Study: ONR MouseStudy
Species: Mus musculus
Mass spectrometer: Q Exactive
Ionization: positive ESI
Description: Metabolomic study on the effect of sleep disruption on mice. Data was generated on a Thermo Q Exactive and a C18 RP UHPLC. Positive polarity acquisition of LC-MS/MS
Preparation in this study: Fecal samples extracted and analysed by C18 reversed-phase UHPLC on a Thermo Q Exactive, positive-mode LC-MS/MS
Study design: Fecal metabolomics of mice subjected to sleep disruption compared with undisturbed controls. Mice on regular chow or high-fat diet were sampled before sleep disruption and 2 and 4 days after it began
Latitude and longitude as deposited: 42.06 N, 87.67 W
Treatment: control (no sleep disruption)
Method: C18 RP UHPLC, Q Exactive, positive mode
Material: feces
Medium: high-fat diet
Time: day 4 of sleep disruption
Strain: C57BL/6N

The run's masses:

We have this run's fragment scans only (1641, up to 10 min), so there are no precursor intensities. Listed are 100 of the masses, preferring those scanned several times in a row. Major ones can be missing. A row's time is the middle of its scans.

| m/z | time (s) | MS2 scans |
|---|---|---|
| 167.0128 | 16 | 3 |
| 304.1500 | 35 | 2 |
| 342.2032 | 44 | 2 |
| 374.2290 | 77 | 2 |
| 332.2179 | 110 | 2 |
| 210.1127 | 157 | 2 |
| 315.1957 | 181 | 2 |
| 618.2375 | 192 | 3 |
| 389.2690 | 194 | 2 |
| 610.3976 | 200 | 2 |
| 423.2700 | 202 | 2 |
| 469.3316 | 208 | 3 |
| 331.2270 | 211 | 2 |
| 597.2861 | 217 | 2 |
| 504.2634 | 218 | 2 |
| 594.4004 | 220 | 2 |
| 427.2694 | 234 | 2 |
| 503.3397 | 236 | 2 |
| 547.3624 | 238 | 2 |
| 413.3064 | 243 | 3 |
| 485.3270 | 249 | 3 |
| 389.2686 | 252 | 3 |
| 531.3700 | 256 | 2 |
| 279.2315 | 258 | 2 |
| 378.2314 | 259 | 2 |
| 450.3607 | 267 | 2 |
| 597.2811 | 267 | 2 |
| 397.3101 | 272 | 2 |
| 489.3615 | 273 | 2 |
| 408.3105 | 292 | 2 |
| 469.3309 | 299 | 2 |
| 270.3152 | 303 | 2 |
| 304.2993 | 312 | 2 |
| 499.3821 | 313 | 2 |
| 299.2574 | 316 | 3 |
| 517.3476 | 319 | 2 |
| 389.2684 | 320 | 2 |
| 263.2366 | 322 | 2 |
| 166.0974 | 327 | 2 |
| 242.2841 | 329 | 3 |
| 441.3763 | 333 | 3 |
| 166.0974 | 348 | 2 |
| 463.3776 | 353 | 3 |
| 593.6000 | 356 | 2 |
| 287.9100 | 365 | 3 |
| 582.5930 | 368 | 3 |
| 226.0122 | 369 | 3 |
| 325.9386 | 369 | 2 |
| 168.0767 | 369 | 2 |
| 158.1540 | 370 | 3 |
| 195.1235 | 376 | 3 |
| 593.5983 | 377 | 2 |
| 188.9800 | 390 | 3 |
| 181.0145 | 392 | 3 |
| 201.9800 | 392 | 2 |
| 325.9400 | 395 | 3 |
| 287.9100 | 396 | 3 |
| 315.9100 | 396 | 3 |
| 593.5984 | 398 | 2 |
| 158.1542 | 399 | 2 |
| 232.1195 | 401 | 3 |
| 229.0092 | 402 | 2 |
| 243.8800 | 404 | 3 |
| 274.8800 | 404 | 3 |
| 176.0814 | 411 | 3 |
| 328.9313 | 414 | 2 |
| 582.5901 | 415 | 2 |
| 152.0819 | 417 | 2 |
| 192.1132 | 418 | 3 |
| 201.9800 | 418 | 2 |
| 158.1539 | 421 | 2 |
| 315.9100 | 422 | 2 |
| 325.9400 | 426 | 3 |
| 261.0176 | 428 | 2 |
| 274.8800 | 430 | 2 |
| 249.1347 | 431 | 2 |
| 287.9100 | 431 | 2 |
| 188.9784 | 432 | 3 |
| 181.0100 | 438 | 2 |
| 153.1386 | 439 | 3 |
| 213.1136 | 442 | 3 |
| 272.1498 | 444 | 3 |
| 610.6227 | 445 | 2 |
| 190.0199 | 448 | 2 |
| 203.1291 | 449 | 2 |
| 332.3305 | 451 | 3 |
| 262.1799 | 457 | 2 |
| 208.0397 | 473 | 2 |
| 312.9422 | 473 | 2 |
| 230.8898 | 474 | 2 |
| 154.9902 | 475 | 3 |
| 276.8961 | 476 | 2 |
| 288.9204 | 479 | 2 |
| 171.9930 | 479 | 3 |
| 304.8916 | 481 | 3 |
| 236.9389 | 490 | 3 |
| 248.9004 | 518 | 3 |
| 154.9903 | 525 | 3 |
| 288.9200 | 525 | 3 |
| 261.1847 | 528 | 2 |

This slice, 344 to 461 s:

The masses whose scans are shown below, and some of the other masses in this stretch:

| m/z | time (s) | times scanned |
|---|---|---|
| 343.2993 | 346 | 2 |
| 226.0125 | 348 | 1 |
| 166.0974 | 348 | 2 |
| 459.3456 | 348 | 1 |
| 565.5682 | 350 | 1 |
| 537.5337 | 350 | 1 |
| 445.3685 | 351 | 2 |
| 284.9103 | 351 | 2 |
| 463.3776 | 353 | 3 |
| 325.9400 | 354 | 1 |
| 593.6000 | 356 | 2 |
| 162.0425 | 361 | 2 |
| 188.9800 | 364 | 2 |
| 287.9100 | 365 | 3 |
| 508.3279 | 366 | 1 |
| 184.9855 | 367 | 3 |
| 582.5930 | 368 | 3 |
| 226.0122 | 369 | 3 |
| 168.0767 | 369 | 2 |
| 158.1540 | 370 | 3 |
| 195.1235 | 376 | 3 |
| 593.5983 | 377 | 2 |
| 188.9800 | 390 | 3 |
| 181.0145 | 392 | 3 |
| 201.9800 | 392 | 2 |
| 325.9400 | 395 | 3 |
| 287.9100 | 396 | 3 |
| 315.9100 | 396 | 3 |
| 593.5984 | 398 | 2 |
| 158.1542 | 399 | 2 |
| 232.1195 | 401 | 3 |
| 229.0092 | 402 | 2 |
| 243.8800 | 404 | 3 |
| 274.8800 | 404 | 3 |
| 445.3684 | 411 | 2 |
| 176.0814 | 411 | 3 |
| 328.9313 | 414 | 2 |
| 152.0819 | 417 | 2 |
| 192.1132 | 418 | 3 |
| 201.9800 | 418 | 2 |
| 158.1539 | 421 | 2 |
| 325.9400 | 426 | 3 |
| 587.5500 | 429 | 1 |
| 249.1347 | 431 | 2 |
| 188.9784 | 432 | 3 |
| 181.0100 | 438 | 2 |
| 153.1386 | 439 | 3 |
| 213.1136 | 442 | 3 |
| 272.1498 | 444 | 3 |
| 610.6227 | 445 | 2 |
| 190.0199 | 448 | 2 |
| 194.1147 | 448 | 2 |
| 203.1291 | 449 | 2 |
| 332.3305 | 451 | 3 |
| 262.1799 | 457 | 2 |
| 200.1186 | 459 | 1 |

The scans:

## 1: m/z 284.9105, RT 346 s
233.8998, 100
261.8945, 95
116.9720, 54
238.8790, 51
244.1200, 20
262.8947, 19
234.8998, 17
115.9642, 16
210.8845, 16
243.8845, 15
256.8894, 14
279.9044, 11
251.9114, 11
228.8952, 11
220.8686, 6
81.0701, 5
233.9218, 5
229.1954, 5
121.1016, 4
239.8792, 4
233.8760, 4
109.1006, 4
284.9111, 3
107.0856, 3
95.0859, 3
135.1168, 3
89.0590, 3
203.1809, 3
Reads as inorganic or metal-containing ion. Confidence 0.80.

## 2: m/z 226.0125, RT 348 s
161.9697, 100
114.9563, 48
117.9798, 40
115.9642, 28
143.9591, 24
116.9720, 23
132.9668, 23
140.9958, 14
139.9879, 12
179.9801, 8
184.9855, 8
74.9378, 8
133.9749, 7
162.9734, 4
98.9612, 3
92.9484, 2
Reads as inorganic or metal-containing ion. Confidence 0.80.

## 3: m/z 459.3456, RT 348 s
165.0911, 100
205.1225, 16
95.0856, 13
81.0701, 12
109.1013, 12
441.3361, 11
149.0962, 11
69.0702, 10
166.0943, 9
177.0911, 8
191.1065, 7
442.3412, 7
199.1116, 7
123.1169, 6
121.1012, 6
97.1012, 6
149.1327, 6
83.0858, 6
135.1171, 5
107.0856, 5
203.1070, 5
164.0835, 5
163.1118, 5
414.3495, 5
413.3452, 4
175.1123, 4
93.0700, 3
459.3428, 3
Ion C29H47O4+, likely [M+H]+ of C29H46O4; structure open. Confidence 0.73. Class: Prenol lipids.
Chance of each structure for C29H46O4 [M+H]+:
  CC(=CCCC(C)CCCC(C)CCCC1(C)CCc2c(C)c(O)c(C)c(C)c2O1)C(=O)O (in silico) (0.14)
  Cc1c(C)c2c(c(C=O)c1O)CCC(C)(C(=O)CCC(C)CCCC(C)CCCC(C)C)O2 (0.10)
  other (0.76)
Peak assignments:
  m/z 459.3428 C29H47O4+ (precursor)
  m/z 441.3361 C29H45O3+ (loss of H2O)
  m/z 205.1225 C13H17O2+
  m/z 203.1070 C13H15O2+
  m/z 199.1116 C14H15O+
  m/z 191.1065 C12H15O2+
  m/z 177.0911 C11H13O2+
  m/z 175.1123 C12H15O+
  m/z 165.0911 C10H13O2+
  m/z 163.1118 C11H15O+
  m/z 149.1327 C11H17+
  m/z 149.0962 C10H13O+
  m/z 135.1171 C10H15+
  m/z 123.1169 C9H15+
  m/z 121.1012 C9H13+
  m/z 109.1013 C8H13+
  m/z 107.0856 C8H11+
  m/z 97.1012 C7H13+
  m/z 95.0856 C7H11+
  m/z 83.0858 C6H11+
  m/z 81.0701 C6H9+
  m/z 69.0702 C5H9+

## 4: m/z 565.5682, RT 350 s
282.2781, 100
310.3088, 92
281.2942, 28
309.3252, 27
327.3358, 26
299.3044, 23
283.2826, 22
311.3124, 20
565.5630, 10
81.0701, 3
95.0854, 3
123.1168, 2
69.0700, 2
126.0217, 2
[M+H]+ of C36H72N2O2; probably N-[2-(hexadecanoylamino)ethyl]octadecanamide, CCCCCCCCCCCCCCCCCC(=O)NCCNC(=O)CCCCCCCCCCCCCCC or a near isomer. Confidence 0.73. Class: Fatty Acyls.
Peak assignments:
  m/z 565.5630 C36H73N2O2+ (precursor)
  m/z 327.3358 C20H43N2O+
  m/z 310.3088 C20H40NO+
  m/z 309.3252 C20H41N2+
  m/z 299.3044 C18H39N2O+
  m/z 282.2781 C18H36NO+
  m/z 281.2942 C18H37N2+

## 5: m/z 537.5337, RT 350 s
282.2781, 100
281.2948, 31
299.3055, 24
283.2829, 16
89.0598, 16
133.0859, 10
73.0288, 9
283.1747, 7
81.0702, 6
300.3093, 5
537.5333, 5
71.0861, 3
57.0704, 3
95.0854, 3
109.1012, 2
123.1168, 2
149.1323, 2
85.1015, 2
[M+H]+ of C34H68N2O2; a weak lead is N-[2-(hexadecanoylamino)ethyl]hexadecanamide, CCCCCCCCCCCCCCCC(=O)NCCNC(=O)CCCCCCCCCCCCCCC or something close to it. Confidence 0.65. Class: Fatty Acyls.
Peak assignments:
  m/z 537.5333 C34H69N2O2+ (precursor)
  m/z 299.3055 C18H39N2O+
  m/z 282.2781 C18H36NO+
  m/z 281.2948 C18H37N2+
  m/z 81.0702 C6H9+
  m/z 73.0288 C3H5O2+

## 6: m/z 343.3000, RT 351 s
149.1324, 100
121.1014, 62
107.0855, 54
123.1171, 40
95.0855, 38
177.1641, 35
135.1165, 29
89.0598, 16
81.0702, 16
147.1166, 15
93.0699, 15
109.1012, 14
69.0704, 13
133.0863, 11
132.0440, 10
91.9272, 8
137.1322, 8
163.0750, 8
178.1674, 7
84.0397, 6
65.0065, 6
Best ion formula, uncertain: C24H39O+. Confidence 0.69.
Chance of each structure for C24H38O [M+H]+:
  C=CC(C)C1C(O)CC2C3CC=C4CC(C)CCC4(C)C3CCC21C (0.13)
  CC=C(C)C1C(C)CC2C3CC=C4CC(O)CCC4(C)C3CCC21C (0.07)
  C=C(C)C1CCC2C3CC=C4CCC(C)(O)CCC4(C)C3CCC12C (0.05)
  other (0.75)
Peak assignments:
  m/z 177.1641 C13H21+ (loss of C11H18O)
  m/z 149.1324 C11H17+ (loss of C13H22O)
  m/z 147.1166 C11H15+ (loss of C13H24O)
  m/z 137.1322 C10H17+
  m/z 135.1165 C10H15+
  m/z 123.1171 C9H15+
  m/z 121.1014 C9H13+
  m/z 109.1012 C8H13+
  m/z 107.0855 C8H11+
  m/z 95.0855 C7H11+
  m/z 93.0699 C7H9+
  m/z 81.0702 C6H9+
  m/z 69.0704 C5H9+

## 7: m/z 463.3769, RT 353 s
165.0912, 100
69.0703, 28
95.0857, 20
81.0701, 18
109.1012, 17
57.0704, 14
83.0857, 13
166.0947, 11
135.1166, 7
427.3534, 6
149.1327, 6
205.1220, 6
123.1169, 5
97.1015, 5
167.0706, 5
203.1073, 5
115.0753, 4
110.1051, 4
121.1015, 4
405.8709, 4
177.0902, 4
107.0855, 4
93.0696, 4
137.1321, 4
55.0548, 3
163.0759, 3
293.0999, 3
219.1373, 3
Ion C29H51O4+, likely [M+H]+ of C29H50O4; structure open. Confidence 0.80.
Chance of each structure for C29H50O4 [M+H]+:
  CC1=C(C)C(=O)C(CCC(C)(O)CCCC(C)CCCC(C)CCCC(C)CO)=C(C)C1=O (0.14)
  CC1=C(C)C(=O)C(CCC(C)(O)CCCC(C)CCCC(C)CCCC(C)(C)O)=C(C)C1=O (0.04)
  CC1=C(C)C(=O)C2(CCC(C)(O)CCCC(C)CCCC(C)CCCC(C)C)OC2(C)C1=O (0.04)
  other (0.78)
Peak assignments:
  m/z 205.1220 C13H17O2+
  m/z 203.1073 C13H15O2+
  m/z 177.0902 C11H13O2+
  m/z 167.0706 C9H11O3+
  m/z 165.0912 C10H13O2+
  m/z 149.1327 C11H17+
  m/z 135.1166 C10H15+
  m/z 123.1169 C9H15+
  m/z 121.1015 C9H13+
  m/z 115.0753 C6H11O2+
  m/z 109.1012 C8H13+
  m/z 97.1015 C7H13+
  m/z 95.0857 C7H11+
  m/z 83.0857 C6H11+
  m/z 81.0701 C6H9+
  m/z 69.0703 C5H9+
  m/z 57.0704 C4H9+

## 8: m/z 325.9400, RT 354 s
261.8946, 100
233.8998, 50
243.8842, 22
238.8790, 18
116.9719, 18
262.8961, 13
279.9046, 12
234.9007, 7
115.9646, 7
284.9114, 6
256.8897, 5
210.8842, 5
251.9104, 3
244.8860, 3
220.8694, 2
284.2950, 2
Reads as inorganic or metal-containing ion. Confidence 0.80.

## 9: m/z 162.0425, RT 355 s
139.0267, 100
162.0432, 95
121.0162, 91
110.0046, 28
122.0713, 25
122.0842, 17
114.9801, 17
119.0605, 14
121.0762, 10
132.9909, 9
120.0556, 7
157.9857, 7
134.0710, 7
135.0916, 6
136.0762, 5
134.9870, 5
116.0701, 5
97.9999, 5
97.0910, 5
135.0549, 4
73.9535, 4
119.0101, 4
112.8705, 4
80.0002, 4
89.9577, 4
No annotation.

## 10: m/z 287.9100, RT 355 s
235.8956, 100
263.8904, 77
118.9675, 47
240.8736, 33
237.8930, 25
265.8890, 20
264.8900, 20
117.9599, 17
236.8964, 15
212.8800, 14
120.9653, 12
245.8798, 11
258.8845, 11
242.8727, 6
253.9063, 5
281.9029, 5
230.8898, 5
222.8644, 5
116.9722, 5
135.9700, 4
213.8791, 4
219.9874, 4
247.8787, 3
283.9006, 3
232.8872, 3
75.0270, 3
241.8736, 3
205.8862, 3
Reads as inorganic or metal-containing ion. Confidence 0.80.

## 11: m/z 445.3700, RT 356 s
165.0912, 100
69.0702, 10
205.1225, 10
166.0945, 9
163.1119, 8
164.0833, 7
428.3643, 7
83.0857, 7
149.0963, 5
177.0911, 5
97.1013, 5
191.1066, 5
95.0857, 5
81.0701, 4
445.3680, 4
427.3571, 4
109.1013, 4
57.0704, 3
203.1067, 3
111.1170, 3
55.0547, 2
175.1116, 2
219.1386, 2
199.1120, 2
Comes out with scan 7, and together they fit one molecule, C29H50O4, as [M+H]+ there and [M+H-H2O]+ here. The ion is then C29H49O3+.
Chance of each structure for C29H48O3 [M+H]+:
  Cc1c(C)c2c(c(C)c1O)CC(=O)C(C)(CCCC(C)CCCC(C)CCCC(C)C)O2 (0.17)
  Cc1c(C)c2c(c(C)c1O)CCC(C)(CCCC(C)CCCC(C)CCCC1(C)CO1)O2 (in silico) (0.06)
  other (0.77)
Peak assignments:
  m/z 445.3680 C29H49O3+ (precursor)
  m/z 205.1225 C13H17O2+
  m/z 191.1066 C12H15O2+
  m/z 177.0911 C11H13O2+
  m/z 165.0912 C10H13O2+
  m/z 163.1119 C11H15O+
  m/z 149.0963 C10H13O+
  m/z 97.1013 C7H13+
  m/z 95.0857 C7H11+
  m/z 83.0857 C6H11+
  m/z 81.0701 C6H9+
  m/z 69.0702 C5H9+

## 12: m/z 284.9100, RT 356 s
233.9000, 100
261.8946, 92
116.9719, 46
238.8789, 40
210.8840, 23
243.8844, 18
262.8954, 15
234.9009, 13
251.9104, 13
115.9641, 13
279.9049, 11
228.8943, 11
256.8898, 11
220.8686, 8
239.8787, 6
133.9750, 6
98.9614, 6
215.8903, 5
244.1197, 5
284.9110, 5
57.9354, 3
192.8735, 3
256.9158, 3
Reads as inorganic or metal-containing ion. Confidence 0.80.

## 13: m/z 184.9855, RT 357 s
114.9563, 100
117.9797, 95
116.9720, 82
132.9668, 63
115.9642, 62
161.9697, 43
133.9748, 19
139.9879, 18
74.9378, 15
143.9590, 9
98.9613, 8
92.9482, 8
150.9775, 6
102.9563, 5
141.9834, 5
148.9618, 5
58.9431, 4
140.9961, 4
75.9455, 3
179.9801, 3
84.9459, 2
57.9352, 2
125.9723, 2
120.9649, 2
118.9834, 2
Reads as inorganic or metal-containing ion. Confidence 0.80.

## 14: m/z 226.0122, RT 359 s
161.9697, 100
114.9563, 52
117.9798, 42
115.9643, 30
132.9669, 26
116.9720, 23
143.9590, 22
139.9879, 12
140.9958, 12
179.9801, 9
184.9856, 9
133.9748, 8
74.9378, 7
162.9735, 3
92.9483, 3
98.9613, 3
Reads as inorganic or metal-containing ion. Confidence 0.80.

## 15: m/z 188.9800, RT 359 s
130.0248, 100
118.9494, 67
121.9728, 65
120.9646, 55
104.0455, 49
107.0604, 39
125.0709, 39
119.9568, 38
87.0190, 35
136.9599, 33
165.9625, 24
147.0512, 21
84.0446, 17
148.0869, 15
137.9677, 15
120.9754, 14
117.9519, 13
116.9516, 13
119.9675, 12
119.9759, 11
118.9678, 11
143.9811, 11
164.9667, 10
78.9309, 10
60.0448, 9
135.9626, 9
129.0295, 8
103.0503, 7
Reads as inorganic or metal-containing ion. Confidence 0.80.

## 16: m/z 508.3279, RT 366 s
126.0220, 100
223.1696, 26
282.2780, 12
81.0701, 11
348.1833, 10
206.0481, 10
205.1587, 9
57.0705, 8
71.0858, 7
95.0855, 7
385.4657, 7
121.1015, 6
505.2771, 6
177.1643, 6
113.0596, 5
Low-mass fragments fit 121.1015 C9H13+, 95.0855 C7H11+, 81.0701 C6H9+, 71.0858 C5H11+, 57.0705 C4H9+.

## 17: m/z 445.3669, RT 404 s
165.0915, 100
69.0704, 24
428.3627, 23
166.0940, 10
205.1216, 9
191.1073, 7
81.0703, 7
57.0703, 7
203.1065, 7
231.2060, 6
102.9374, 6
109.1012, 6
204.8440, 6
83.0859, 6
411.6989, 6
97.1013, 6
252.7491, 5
Ion C29H49O3+, likely [M+H]+ of C29H48O3; structure open. Confidence 0.84. Class: Prenol lipids.
Chance of each structure for C29H48O3 [M+H]+:
  Cc1c(C)c2c(c(C)c1O)CC(=O)C(C)(CCCC(C)CCCC(C)CCCC(C)C)O2 (0.17)
  Cc1c(C)c2c(c(C)c1O)CCC(C)(CCCC(C)CCCC(C)CCCC1(C)CO1)O2 (in silico) (0.06)
  other (0.77)
Peak assignments:
  m/z 428.3627 C29H48O2+•
  m/z 205.1216 C13H17O2+
  m/z 203.1065 C13H15O2+
  m/z 191.1073 C12H15O2+
  m/z 165.0915 C10H13O2+
  m/z 109.1012 C8H13+
  m/z 97.1013 C7H13+
  m/z 83.0859 C6H11+
  m/z 81.0703 C6H9+
  m/z 69.0704 C5H9+
  m/z 57.0703 C4H9+

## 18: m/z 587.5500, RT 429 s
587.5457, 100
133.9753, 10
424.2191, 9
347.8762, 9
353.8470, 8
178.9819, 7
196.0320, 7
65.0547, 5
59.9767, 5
The ion is C36H72N2NaO2+. This ion alone may not settle the call.

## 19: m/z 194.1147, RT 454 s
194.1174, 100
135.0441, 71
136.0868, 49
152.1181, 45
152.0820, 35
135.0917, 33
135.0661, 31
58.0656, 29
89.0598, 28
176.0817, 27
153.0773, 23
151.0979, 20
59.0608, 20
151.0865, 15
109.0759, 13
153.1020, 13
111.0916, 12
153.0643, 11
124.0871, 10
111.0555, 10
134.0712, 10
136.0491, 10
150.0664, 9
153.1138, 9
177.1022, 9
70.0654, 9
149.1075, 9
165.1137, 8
Low-mass fragments fit 149.1075 C9H13N2+, 135.0917 C8H11N2+, 89.0598 C4H9O2+, 70.0654 C4H8N+, 59.0608 C2H7N2+, 58.0656 C3H8N+. Possible markers: 89.0598 (polyethylene glycol unit).

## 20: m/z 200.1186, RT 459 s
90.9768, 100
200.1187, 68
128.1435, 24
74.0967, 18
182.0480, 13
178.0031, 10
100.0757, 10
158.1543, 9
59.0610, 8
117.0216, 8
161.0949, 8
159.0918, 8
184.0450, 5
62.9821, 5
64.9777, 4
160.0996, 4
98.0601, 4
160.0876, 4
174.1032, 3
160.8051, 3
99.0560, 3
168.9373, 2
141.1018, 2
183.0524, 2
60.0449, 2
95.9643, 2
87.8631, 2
Low-mass fragments fit 159.0918 C10H11N2+, 74.0967 C4H12N+.

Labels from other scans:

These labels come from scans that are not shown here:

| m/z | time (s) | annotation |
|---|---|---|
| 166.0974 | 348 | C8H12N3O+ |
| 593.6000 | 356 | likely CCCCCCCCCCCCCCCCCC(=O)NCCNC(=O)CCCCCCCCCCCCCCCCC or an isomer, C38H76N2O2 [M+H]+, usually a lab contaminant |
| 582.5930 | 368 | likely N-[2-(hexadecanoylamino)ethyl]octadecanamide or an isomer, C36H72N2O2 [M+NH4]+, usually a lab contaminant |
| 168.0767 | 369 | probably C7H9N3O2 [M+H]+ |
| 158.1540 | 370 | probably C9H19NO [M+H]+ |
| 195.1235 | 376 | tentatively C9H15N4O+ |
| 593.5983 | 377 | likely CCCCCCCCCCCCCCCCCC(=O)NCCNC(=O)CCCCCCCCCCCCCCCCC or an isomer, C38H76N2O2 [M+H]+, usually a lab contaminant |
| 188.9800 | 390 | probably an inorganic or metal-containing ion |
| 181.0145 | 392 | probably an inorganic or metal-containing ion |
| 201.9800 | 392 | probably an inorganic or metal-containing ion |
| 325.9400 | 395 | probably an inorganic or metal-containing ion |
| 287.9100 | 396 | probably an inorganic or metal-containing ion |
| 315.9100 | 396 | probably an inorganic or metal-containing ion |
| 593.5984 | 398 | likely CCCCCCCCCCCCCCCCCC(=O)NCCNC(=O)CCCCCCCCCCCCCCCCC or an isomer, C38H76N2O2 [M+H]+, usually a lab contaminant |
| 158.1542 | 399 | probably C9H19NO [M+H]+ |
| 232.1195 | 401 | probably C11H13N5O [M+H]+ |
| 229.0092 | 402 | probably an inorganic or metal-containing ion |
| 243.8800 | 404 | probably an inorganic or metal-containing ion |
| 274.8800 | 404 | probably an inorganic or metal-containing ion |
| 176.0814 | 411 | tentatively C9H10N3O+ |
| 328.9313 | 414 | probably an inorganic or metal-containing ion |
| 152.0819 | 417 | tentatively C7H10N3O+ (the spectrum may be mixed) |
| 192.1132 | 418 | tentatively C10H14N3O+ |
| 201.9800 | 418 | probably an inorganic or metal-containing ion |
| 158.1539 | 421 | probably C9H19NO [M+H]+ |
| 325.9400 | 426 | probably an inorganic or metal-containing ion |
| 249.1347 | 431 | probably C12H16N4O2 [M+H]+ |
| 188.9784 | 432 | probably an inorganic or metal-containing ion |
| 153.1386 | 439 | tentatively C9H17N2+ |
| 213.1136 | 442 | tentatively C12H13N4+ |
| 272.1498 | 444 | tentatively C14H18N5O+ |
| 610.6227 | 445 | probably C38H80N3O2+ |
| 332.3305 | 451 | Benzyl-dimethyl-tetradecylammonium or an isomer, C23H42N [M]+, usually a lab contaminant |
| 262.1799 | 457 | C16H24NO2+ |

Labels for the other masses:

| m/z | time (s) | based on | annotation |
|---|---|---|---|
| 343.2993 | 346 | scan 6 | tentatively C24H39O+ |
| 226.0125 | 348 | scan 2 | probably an inorganic or metal-containing ion |
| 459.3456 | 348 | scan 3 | probably C29H46O4 [M+H]+ |
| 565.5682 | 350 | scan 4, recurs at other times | likely N-[2-(hexadecanoylamino)ethyl]octadecanamide or an isomer, C36H72N2O2 [M+H]+, usually a lab contaminant (perhaps background, or a peak's tail) |
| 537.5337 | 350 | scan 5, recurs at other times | tentatively N-[2-(hexadecanoylamino)ethyl]hexadecanamide or an isomer, C34H68N2O2 [M+H]+, usually a lab contaminant (perhaps background, or a peak's tail) |
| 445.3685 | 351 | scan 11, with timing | probably [M+H-H2O]+ of the molecule that gives 463.3776 (C29H50O4) |
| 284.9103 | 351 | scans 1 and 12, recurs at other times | probably an inorganic or metal-containing ion (perhaps background, or a peak's tail) |
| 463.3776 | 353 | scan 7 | probably C29H50O4 [M+H]+ |
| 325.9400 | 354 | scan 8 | probably an inorganic or metal-containing ion |
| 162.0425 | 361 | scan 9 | unknown |
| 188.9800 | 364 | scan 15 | probably an inorganic or metal-containing ion |
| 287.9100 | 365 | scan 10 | probably an inorganic or metal-containing ion |
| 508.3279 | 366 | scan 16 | unknown |
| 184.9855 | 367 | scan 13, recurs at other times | probably an inorganic or metal-containing ion (perhaps background, or a peak's tail) |
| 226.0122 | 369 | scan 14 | probably an inorganic or metal-containing ion |
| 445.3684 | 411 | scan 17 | probably C29H48O3 [M+H]+ |
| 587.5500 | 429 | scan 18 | probably C36H72N2NaO2+ |
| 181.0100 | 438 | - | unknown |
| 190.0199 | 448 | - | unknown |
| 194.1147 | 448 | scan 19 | unknown |
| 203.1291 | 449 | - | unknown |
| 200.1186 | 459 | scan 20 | unknown |

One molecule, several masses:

- At 353 s, 2 masses probably come from one molecule, C29H50O4: 463.3776 [M+H]+ and 445.3685 [M+H-H2O]+.